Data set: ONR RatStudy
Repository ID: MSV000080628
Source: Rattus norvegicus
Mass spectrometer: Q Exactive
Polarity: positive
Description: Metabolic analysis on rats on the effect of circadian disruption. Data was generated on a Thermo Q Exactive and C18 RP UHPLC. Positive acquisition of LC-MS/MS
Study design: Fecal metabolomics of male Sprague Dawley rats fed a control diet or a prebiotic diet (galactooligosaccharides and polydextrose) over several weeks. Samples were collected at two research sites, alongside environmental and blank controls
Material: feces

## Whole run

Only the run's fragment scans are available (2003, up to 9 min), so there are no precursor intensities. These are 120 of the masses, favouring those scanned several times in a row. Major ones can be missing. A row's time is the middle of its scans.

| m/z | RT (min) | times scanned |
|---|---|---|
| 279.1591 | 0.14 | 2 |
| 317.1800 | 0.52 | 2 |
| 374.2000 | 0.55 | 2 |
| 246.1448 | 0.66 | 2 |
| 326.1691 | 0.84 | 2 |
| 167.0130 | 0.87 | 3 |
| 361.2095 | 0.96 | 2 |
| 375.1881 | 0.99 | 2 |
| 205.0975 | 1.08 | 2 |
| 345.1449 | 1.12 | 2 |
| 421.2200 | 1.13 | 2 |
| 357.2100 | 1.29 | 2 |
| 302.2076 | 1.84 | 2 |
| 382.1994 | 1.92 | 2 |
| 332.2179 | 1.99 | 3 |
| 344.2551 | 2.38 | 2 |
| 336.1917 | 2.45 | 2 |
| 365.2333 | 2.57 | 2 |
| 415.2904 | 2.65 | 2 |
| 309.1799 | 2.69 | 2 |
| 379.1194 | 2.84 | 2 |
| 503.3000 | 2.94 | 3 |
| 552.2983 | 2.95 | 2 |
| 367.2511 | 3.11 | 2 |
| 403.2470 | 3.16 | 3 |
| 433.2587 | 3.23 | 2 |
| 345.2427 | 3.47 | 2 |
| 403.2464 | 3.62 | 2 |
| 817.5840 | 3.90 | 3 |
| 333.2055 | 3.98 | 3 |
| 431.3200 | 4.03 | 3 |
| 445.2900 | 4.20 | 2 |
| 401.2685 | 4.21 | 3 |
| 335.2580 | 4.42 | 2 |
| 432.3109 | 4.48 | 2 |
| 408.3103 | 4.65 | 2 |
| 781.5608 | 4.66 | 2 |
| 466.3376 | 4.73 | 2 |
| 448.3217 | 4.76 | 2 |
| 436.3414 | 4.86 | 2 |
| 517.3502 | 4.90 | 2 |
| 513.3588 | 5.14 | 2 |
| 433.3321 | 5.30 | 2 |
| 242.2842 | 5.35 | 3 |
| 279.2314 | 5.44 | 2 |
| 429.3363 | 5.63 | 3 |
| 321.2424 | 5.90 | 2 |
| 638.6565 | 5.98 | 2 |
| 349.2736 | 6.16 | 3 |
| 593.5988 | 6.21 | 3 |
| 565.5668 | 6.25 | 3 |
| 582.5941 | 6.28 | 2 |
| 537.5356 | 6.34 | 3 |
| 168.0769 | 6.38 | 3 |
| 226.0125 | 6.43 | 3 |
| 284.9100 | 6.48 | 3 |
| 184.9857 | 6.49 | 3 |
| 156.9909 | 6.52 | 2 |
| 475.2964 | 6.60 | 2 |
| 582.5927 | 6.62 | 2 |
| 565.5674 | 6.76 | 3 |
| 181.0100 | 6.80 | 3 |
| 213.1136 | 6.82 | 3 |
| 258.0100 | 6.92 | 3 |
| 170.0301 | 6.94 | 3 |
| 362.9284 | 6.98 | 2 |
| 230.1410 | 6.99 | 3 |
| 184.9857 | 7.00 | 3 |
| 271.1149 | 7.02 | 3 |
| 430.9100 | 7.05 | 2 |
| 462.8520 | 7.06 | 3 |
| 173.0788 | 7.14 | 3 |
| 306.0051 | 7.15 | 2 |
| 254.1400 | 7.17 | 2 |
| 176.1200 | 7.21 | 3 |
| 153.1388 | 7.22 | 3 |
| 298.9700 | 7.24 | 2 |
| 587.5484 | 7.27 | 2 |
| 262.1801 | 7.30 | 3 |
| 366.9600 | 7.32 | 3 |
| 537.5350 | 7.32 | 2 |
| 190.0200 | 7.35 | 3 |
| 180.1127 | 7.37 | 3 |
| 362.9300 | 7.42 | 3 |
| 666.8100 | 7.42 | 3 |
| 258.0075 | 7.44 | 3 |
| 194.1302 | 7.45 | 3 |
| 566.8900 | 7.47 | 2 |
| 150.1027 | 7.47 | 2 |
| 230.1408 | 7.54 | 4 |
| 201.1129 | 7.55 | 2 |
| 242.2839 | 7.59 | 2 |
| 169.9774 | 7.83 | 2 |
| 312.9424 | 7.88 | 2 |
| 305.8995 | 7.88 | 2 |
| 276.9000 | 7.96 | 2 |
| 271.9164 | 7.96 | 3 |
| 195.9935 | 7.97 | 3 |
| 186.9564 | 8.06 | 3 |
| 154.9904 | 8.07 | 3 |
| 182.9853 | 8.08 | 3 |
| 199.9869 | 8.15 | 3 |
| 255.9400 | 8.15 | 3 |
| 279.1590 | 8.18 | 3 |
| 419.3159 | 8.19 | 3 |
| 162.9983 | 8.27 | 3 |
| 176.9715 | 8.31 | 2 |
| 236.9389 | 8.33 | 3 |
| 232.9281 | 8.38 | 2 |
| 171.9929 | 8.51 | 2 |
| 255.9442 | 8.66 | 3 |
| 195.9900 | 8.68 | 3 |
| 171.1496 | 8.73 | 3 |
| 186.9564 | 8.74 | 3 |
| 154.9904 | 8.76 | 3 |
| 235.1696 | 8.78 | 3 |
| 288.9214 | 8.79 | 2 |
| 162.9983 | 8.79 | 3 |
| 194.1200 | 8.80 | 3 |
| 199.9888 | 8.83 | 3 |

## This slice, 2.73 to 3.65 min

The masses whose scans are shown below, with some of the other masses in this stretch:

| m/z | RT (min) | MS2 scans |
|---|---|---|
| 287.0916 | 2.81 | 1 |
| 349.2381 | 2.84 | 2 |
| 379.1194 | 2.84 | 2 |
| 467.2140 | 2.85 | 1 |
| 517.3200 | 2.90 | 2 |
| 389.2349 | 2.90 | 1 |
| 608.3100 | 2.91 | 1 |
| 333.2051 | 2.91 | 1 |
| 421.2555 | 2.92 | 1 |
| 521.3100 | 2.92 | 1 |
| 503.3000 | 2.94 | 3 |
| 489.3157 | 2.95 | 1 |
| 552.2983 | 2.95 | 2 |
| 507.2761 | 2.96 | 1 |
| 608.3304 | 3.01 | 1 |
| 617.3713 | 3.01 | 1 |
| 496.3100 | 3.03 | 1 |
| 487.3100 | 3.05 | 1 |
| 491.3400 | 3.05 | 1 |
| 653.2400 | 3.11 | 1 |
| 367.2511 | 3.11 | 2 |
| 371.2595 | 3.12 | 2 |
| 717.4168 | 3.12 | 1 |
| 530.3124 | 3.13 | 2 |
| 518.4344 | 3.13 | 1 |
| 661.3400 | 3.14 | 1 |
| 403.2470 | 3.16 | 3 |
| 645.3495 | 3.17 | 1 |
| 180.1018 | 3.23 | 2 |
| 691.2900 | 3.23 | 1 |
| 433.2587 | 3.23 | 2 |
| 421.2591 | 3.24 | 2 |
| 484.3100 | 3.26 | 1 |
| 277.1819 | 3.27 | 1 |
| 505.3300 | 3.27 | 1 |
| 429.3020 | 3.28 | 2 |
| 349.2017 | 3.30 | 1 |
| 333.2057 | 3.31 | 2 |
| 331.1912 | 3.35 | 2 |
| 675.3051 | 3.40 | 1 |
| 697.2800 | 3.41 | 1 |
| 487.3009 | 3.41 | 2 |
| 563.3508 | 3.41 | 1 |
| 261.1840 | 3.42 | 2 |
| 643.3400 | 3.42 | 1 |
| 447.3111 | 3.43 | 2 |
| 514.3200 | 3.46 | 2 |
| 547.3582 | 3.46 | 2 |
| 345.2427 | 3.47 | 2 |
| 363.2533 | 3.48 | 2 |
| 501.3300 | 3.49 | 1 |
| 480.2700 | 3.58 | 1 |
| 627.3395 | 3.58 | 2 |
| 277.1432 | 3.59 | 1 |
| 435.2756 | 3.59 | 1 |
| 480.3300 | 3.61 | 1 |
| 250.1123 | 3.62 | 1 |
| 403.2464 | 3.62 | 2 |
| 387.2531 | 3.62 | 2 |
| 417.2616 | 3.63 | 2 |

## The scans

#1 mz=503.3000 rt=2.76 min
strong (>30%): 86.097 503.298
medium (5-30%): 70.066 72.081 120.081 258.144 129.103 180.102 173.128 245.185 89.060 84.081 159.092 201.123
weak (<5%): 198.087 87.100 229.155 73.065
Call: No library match. No formula scored well. Small ions: 120.081 C8H10N+, 89.060 C4H9O2+, 86.097 C5H12N+, 84.081 C5H10N+, 72.081 C4H10N+, 70.066 C4H8N+.

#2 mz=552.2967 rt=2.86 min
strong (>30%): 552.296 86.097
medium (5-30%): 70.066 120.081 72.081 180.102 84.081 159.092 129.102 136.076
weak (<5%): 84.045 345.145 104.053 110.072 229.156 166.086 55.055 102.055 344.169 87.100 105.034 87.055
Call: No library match. No formula scored well. Small ions: 159.092 C10H11N2+, 120.081 C8H10N+, 86.097 C5H12N+, 84.081 C5H10N+, 84.045 C4H6NO+, 72.081 C4H10N+, 70.066 C4H8N+.

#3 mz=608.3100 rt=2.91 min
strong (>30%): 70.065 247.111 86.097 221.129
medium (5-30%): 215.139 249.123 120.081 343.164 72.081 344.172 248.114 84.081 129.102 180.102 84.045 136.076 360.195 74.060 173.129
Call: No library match. No formula scored well. Small ions: 120.081 C8H10N+, 86.097 C5H12N+, 84.081 C5H10N+, 84.045 C4H6NO+, 74.060 C3H8NO+, 72.081 C4H10N+, 70.065 C4H8N+.

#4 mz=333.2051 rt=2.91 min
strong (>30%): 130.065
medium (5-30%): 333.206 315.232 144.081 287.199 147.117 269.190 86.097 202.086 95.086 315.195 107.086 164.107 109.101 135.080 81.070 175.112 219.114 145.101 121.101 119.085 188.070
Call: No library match. No formula scored well. Losses from the precursor: H2O to 315.195, CH2O2 to 287.199, CH2O2 + H2O to 269.190. Small ions: 147.117 C11H15+, 145.101 C11H13+, 144.081 C10H10N+, 130.065 C9H8N+, 121.101 C9H13+, 119.085 C9H11+, 109.101 C8H13+, 107.086 C8H11+, 95.086 C7H11+, 86.097 C5H12N+, 81.070 C6H9+.

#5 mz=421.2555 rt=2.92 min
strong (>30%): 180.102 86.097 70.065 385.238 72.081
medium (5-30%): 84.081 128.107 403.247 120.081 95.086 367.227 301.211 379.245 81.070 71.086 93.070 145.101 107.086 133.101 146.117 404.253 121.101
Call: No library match. Ranked ion formulas (unconfirmed): C19H37N2O8+, score 0.29. Losses from the precursor: H2O to 403.247, C2H2O to 379.245. Small ions: 145.101 C11H13+, 133.101 C10H13+, 121.101 C9H13+, 120.081 C8H10N+, 107.086 C8H11+, 95.086 C7H11+, 93.070 C7H9+, 86.097 C5H12N+, 84.081 C5H10N+, 81.070 C6H9+, 72.081 C4H10N+, 71.086 C5H11+, 70.065 C4H8N+.

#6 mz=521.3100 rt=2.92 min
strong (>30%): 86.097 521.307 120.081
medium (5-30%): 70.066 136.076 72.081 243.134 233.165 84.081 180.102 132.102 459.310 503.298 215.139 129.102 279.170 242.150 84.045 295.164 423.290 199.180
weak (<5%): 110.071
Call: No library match. Ranked ion formulas (unconfirmed): C24H45N2O10+, score 0.10. Small ions: 120.081 C8H10N+, 86.097 C5H12N+, 84.081 C5H10N+, 84.045 C4H6NO+, 72.081 C4H10N+, 70.066 C4H8N+.

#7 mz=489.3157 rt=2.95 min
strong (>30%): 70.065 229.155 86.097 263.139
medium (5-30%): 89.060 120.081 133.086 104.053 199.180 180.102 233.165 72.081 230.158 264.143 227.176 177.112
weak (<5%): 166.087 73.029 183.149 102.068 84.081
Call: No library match. Ranked ion formulas (unconfirmed): C24H45N2O8+, score 0.11. Small ions: 120.081 C8H10N+, 89.060 C4H9O2+, 86.097 C5H12N+, 72.081 C4H10N+, 70.065 C4H8N+.

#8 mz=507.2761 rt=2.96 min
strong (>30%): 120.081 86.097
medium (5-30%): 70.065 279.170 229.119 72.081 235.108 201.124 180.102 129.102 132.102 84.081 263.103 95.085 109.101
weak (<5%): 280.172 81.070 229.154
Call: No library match. No formula scored well. Small ions: 120.081 C8H10N+, 109.101 C8H13+, 95.085 C7H11+, 86.097 C5H12N+, 84.081 C5H10N+, 72.081 C4H10N+, 70.065 C4H8N+.

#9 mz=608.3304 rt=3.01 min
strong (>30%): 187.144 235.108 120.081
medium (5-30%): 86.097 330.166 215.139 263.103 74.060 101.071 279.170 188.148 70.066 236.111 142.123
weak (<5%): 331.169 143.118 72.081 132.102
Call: Likely formula C29H45N5O9 ([M+H]+, ion C29H46N5O9+).
Peak assignments: m/z 330.166 C14H24N3O6+; m/z 279.170 C15H23N2O3+; m/z 263.103 C13H15N2O4+; m/z 235.108 C12H15N2O3+; m/z 215.139 C10H19N2O3+; m/z 187.144 C9H19N2O2+; m/z 143.118 C7H15N2O+; m/z 142.123 C8H16NO+; m/z 132.102 C6H14NO2+; m/z 120.081 C8H10N+; m/z 101.071 C4H9N2O+; m/z 86.097 C5H12N+; m/z 74.060 C3H8NO+; m/z 72.081 C4H10N+; m/z 70.066 C4H8N+

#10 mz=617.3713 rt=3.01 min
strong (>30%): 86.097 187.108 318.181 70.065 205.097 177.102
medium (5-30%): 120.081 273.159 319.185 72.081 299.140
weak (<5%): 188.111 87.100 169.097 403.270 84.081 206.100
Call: Likely formula C31H48N6O7 ([M+H]+, ion C31H49N6O7+). Likely class: Polypeptides.
Peak assignments: m/z 318.181 C17H24N3O3+; m/z 299.140 C17H19N2O3+; m/z 273.159 C16H21N2O2+; m/z 205.097 C11H13N2O2+; m/z 187.108 C8H15N2O3+; m/z 177.102 C10H13N2O+; m/z 169.097 C8H13N2O2+; m/z 120.081 C8H10N+; m/z 86.097 C5H12N+; m/z 84.081 C5H10N+; m/z 72.081 C4H10N+; m/z 70.065 C4H8N+

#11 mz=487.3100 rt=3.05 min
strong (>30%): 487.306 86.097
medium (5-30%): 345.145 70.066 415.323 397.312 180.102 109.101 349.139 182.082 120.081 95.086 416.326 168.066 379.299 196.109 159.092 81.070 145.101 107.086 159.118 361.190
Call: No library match. No formula scored well. Small ions: 159.118 C12H15+, 145.101 C11H13+, 120.081 C8H10N+, 109.101 C8H13+, 107.086 C8H11+, 95.086 C7H11+, 86.097 C5H12N+, 81.070 C6H9+, 70.066 C4H8N+.

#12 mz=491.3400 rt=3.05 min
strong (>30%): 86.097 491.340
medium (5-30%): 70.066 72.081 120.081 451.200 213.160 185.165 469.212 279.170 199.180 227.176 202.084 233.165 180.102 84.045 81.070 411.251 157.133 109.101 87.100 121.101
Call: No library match. No formula scored well. Small ions: 121.101 C9H13+, 120.081 C8H10N+, 109.101 C8H13+, 86.097 C5H12N+, 84.045 C4H6NO+, 81.070 C6H9+, 72.081 C4H10N+, 70.066 C4H8N+.

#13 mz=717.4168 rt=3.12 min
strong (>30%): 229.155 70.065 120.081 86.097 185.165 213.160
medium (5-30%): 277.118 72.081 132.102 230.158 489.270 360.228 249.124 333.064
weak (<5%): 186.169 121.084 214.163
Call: Likely formula C36H56N6O9 ([M+H]+, ion C36H57N6O9+). Likely class: Polypeptides.
Peak assignments: m/z 360.228 C20H30N3O3+; m/z 249.124 C13H17N2O3+; m/z 229.155 C11H21N2O3+; m/z 213.160 C11H21N2O2+; m/z 185.165 C10H21N2O+; m/z 132.102 C6H14NO2+; m/z 120.081 C8H10N+; m/z 86.097 C5H12N+; m/z 72.081 C4H10N+; m/z 70.065 C4H8N+

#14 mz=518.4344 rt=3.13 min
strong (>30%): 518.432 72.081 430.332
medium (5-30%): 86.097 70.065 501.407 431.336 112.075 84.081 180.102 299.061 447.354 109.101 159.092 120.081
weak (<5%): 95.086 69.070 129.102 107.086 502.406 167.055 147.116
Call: Likely formula C31H55N3O3 ([M+H]+, ion C31H56N3O3+). Likely class: Steroids and steroid derivatives.
Structure candidates for C31H55N3O3 [M+H]+, most likely first: CC(=CCC(=O)NCCCNCCCCN)C1CCC2C3C(O)CC4CC(O)CCC4(C)C3CCC12C (in silico) 0.10; none of these 0.90
Peak assignments: m/z 518.432 C31H56N3O3+ precursor; m/z 501.407 C31H53N2O3+; m/z 430.332 C27H44NO3+; m/z 180.102 C10H14NO2+; m/z 159.092 C10H11N2+; m/z 147.116 C11H15+; m/z 129.102 C6H13N2O+; m/z 120.081 C8H10N+; m/z 112.075 C6H10NO+; m/z 109.101 C8H13+; m/z 107.086 C8H11+; m/z 95.086 C7H11+; m/z 86.097 C5H12N+; m/z 84.081 C5H10N+; m/z 72.081 C4H10N+; m/z 70.065 C4H8N+; m/z 69.070 C5H9+

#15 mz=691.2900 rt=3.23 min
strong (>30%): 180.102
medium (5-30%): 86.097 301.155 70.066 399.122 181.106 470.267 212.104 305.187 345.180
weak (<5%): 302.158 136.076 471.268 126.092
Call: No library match. No formula scored well. Small ions: 86.097 C5H12N+, 70.066 C4H8N+.

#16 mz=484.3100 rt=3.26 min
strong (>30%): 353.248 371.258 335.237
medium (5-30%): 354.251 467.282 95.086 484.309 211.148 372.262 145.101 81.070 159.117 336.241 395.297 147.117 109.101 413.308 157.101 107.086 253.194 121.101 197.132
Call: Tentative composition C26H46NO5S+. This scan alone may not settle the call.
Peak assignments: m/z 484.309 C26H46NO5S+ precursor; m/z 467.282 C26H43O5S+; m/z 413.308 C24H45O3S+; m/z 395.297 C24H43O2S+; m/z 371.258 C24H35O3+; m/z 353.248 C24H33O2+; m/z 335.237 C24H31O+; m/z 253.194 C19H25+; m/z 211.148 C16H19+; m/z 197.132 C15H17+; m/z 159.117 C12H15+; m/z 157.101 C12H13+; m/z 147.117 C11H15+; m/z 145.101 C11H13+; m/z 121.101 C9H13+; m/z 109.101 C8H13+; m/z 107.086 C8H11+; m/z 95.086 C7H11+; m/z 81.070 C6H9+

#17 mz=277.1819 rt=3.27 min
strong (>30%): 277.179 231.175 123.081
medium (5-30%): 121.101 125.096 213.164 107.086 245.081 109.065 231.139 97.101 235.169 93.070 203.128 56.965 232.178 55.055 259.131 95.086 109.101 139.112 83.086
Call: [M+H]+ of C17H24O3; best candidate, uncertain: 13-Keto-8(14)-Podocarpen-18-oic acid, CC1(C(=O)O)CCCC2(C)C3CCC(=O)C=C3CCC12.
Structure candidates for C17H24O3 [M+H]+, most likely first: 13-Keto-8(14)-Podocarpen-18-oic acid, CC1(C(=O)O)CCCC2(C)C3CCC(=O)C=C3CCC12 0.56; CC1(C(=O)O)CCC2C(CCC3=CC(=O)CCC32C)C1 0.04; CC(C)=C1CC(C)(C(=O)O)C23CCCC12CC(=O)CC3 0.03; none of these 0.37
Peak assignments: m/z 277.179 C17H25O3+ precursor; m/z 235.169 C15H23O2+; m/z 231.175 C16H23O+; m/z 231.139 C15H19O2+; m/z 213.164 C16H21+; m/z 139.112 C9H15O+; m/z 125.096 C8H13O+; m/z 123.081 C8H11O+; m/z 121.101 C9H13+; m/z 109.101 C8H13+; m/z 109.065 C7H9O+; m/z 107.086 C8H11+; m/z 97.101 C7H13+; m/z 95.086 C7H11+; m/z 93.070 C7H9+; m/z 83.086 C6H11+; m/z 55.055 C4H7+

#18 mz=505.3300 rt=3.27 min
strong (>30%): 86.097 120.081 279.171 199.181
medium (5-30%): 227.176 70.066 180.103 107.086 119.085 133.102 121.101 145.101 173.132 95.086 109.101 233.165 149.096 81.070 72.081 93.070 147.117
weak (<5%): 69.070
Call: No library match. No formula scored well. Small ions: 173.132 C13H17+, 147.117 C11H15+, 145.101 C11H13+, 133.102 C10H13+, 121.101 C9H13+, 120.081 C8H10N+, 119.085 C9H11+, 109.101 C8H13+, 107.086 C8H11+, 95.086 C7H11+, 93.070 C7H9+, 86.097 C5H12N+, 81.070 C6H9+, 72.081 C4H10N+, 70.066 C4H8N+.

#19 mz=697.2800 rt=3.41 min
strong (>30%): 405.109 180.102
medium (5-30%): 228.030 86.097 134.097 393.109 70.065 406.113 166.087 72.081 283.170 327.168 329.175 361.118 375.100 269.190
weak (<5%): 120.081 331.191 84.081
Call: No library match. No formula scored well. Small ions: 134.097 C9H12N+, 86.097 C5H12N+, 72.081 C4H10N+, 70.065 C4H8N+.

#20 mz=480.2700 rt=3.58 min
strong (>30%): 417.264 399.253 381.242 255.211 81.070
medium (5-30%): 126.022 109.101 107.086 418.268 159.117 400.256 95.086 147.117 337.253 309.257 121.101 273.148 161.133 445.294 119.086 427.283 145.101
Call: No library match. No formula scored well. Small ions: 161.133 C12H17+, 159.117 C12H15+, 147.117 C11H15+, 145.101 C11H13+, 121.101 C9H13+, 119.086 C9H11+, 109.101 C8H13+, 107.086 C8H11+, 95.086 C7H11+, 81.070 C6H9+.

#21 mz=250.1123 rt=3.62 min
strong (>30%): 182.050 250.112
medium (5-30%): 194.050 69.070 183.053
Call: [M+H]+ of C11H15N5S; best candidate, uncertain: N-(3-methylbut-2-enyl)-2-methylsulfanyl-7H-purin-6-amine, CSc1nc(NCC=C(C)C)c2[nH]cnc2n1.
Structure candidates for C11H15N5S [M+H]+, most likely first: N-(3-methylbut-2-enyl)-2-methylsulfanyl-7H-purin-6-amine, CSc1nc(NCC=C(C)C)c2[nH]cnc2n1 0.62; none of these 0.38
Peak assignments: m/z 250.112 C11H16N5S+ precursor; m/z 194.050 C7H8N5S+; m/z 182.050 C6H8N5S+; m/z 69.070 C5H9+

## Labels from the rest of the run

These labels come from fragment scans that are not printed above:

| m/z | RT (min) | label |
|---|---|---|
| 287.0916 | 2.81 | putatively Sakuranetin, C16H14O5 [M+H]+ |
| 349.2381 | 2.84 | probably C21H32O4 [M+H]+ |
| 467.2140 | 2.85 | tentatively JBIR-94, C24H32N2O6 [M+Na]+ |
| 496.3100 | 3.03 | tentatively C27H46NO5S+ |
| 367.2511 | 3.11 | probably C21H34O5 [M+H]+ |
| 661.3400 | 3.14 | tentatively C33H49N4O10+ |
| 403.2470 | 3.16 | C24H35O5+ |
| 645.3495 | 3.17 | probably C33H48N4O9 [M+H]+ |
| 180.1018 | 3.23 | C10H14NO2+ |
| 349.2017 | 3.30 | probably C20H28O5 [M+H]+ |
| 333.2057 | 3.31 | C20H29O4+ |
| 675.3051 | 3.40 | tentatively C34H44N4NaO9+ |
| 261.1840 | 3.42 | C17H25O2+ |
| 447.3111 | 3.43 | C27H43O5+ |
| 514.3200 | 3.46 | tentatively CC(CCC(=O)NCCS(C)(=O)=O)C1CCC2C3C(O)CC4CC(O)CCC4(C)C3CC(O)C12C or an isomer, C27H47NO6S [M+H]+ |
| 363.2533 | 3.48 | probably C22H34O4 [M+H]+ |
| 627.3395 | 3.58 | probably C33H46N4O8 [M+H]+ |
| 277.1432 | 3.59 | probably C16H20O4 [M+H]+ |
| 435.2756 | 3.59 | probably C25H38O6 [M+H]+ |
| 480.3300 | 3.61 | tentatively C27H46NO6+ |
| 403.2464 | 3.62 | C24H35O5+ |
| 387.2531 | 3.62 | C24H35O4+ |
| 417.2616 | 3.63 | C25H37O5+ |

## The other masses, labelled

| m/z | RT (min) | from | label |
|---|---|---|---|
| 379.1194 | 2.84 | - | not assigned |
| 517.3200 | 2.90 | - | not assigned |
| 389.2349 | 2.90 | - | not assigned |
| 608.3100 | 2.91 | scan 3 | not assigned |
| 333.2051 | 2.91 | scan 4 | not assigned |
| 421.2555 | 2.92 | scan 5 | not assigned |
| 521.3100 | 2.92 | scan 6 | not assigned |
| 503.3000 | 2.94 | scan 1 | not assigned |
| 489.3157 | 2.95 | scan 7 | not assigned |
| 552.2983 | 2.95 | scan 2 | not assigned |
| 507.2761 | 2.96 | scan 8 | not assigned |
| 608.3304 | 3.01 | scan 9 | probably C29H45N5O9 [M+H]+ |
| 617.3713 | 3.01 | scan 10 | probably C31H48N6O7 [M+H]+ |
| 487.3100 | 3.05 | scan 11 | not assigned |
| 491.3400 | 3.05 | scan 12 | not assigned |
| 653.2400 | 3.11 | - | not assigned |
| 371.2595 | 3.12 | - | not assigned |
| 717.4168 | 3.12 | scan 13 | probably C36H56N6O9 [M+H]+ |
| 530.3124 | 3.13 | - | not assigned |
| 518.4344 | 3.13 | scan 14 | probably C31H55N3O3 [M+H]+ |
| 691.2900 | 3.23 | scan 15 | not assigned |
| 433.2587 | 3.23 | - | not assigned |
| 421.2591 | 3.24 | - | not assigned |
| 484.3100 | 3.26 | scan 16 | tentatively C26H46NO5S+ |
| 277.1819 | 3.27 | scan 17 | tentatively 13-Keto-8(14)-Podocarpen-18-oic acid, C17H24O3 [M+H]+ |
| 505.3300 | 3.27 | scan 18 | not assigned |
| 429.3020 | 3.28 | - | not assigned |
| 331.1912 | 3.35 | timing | probably [M+H-H2O]+ of the molecule that gives 349.2017 (C20H28O5) |
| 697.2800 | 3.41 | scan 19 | not assigned |
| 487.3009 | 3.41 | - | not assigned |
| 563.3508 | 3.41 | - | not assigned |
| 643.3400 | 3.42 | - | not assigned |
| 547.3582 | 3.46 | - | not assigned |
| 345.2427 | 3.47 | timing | probably [M+H-H2O]+ of the molecule that gives 363.2533 (C22H34O4) |
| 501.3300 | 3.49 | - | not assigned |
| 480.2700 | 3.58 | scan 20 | not assigned |
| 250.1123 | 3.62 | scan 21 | tentatively N-(3-methylbut-2-enyl)-2-methylsulfanyl-7H-purin-6-amine, C11H15N5S [M+H]+ |

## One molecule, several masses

- At 3.30 min, 2 masses probably come from one molecule, C20H28O5: 349.2017 [M+H]+ and 331.1912 [M+H-H2O]+.
- At 3.48 min, 2 masses probably come from one molecule, C22H34O4: 363.2533 [M+H]+ and 345.2427 [M+H-H2O]+.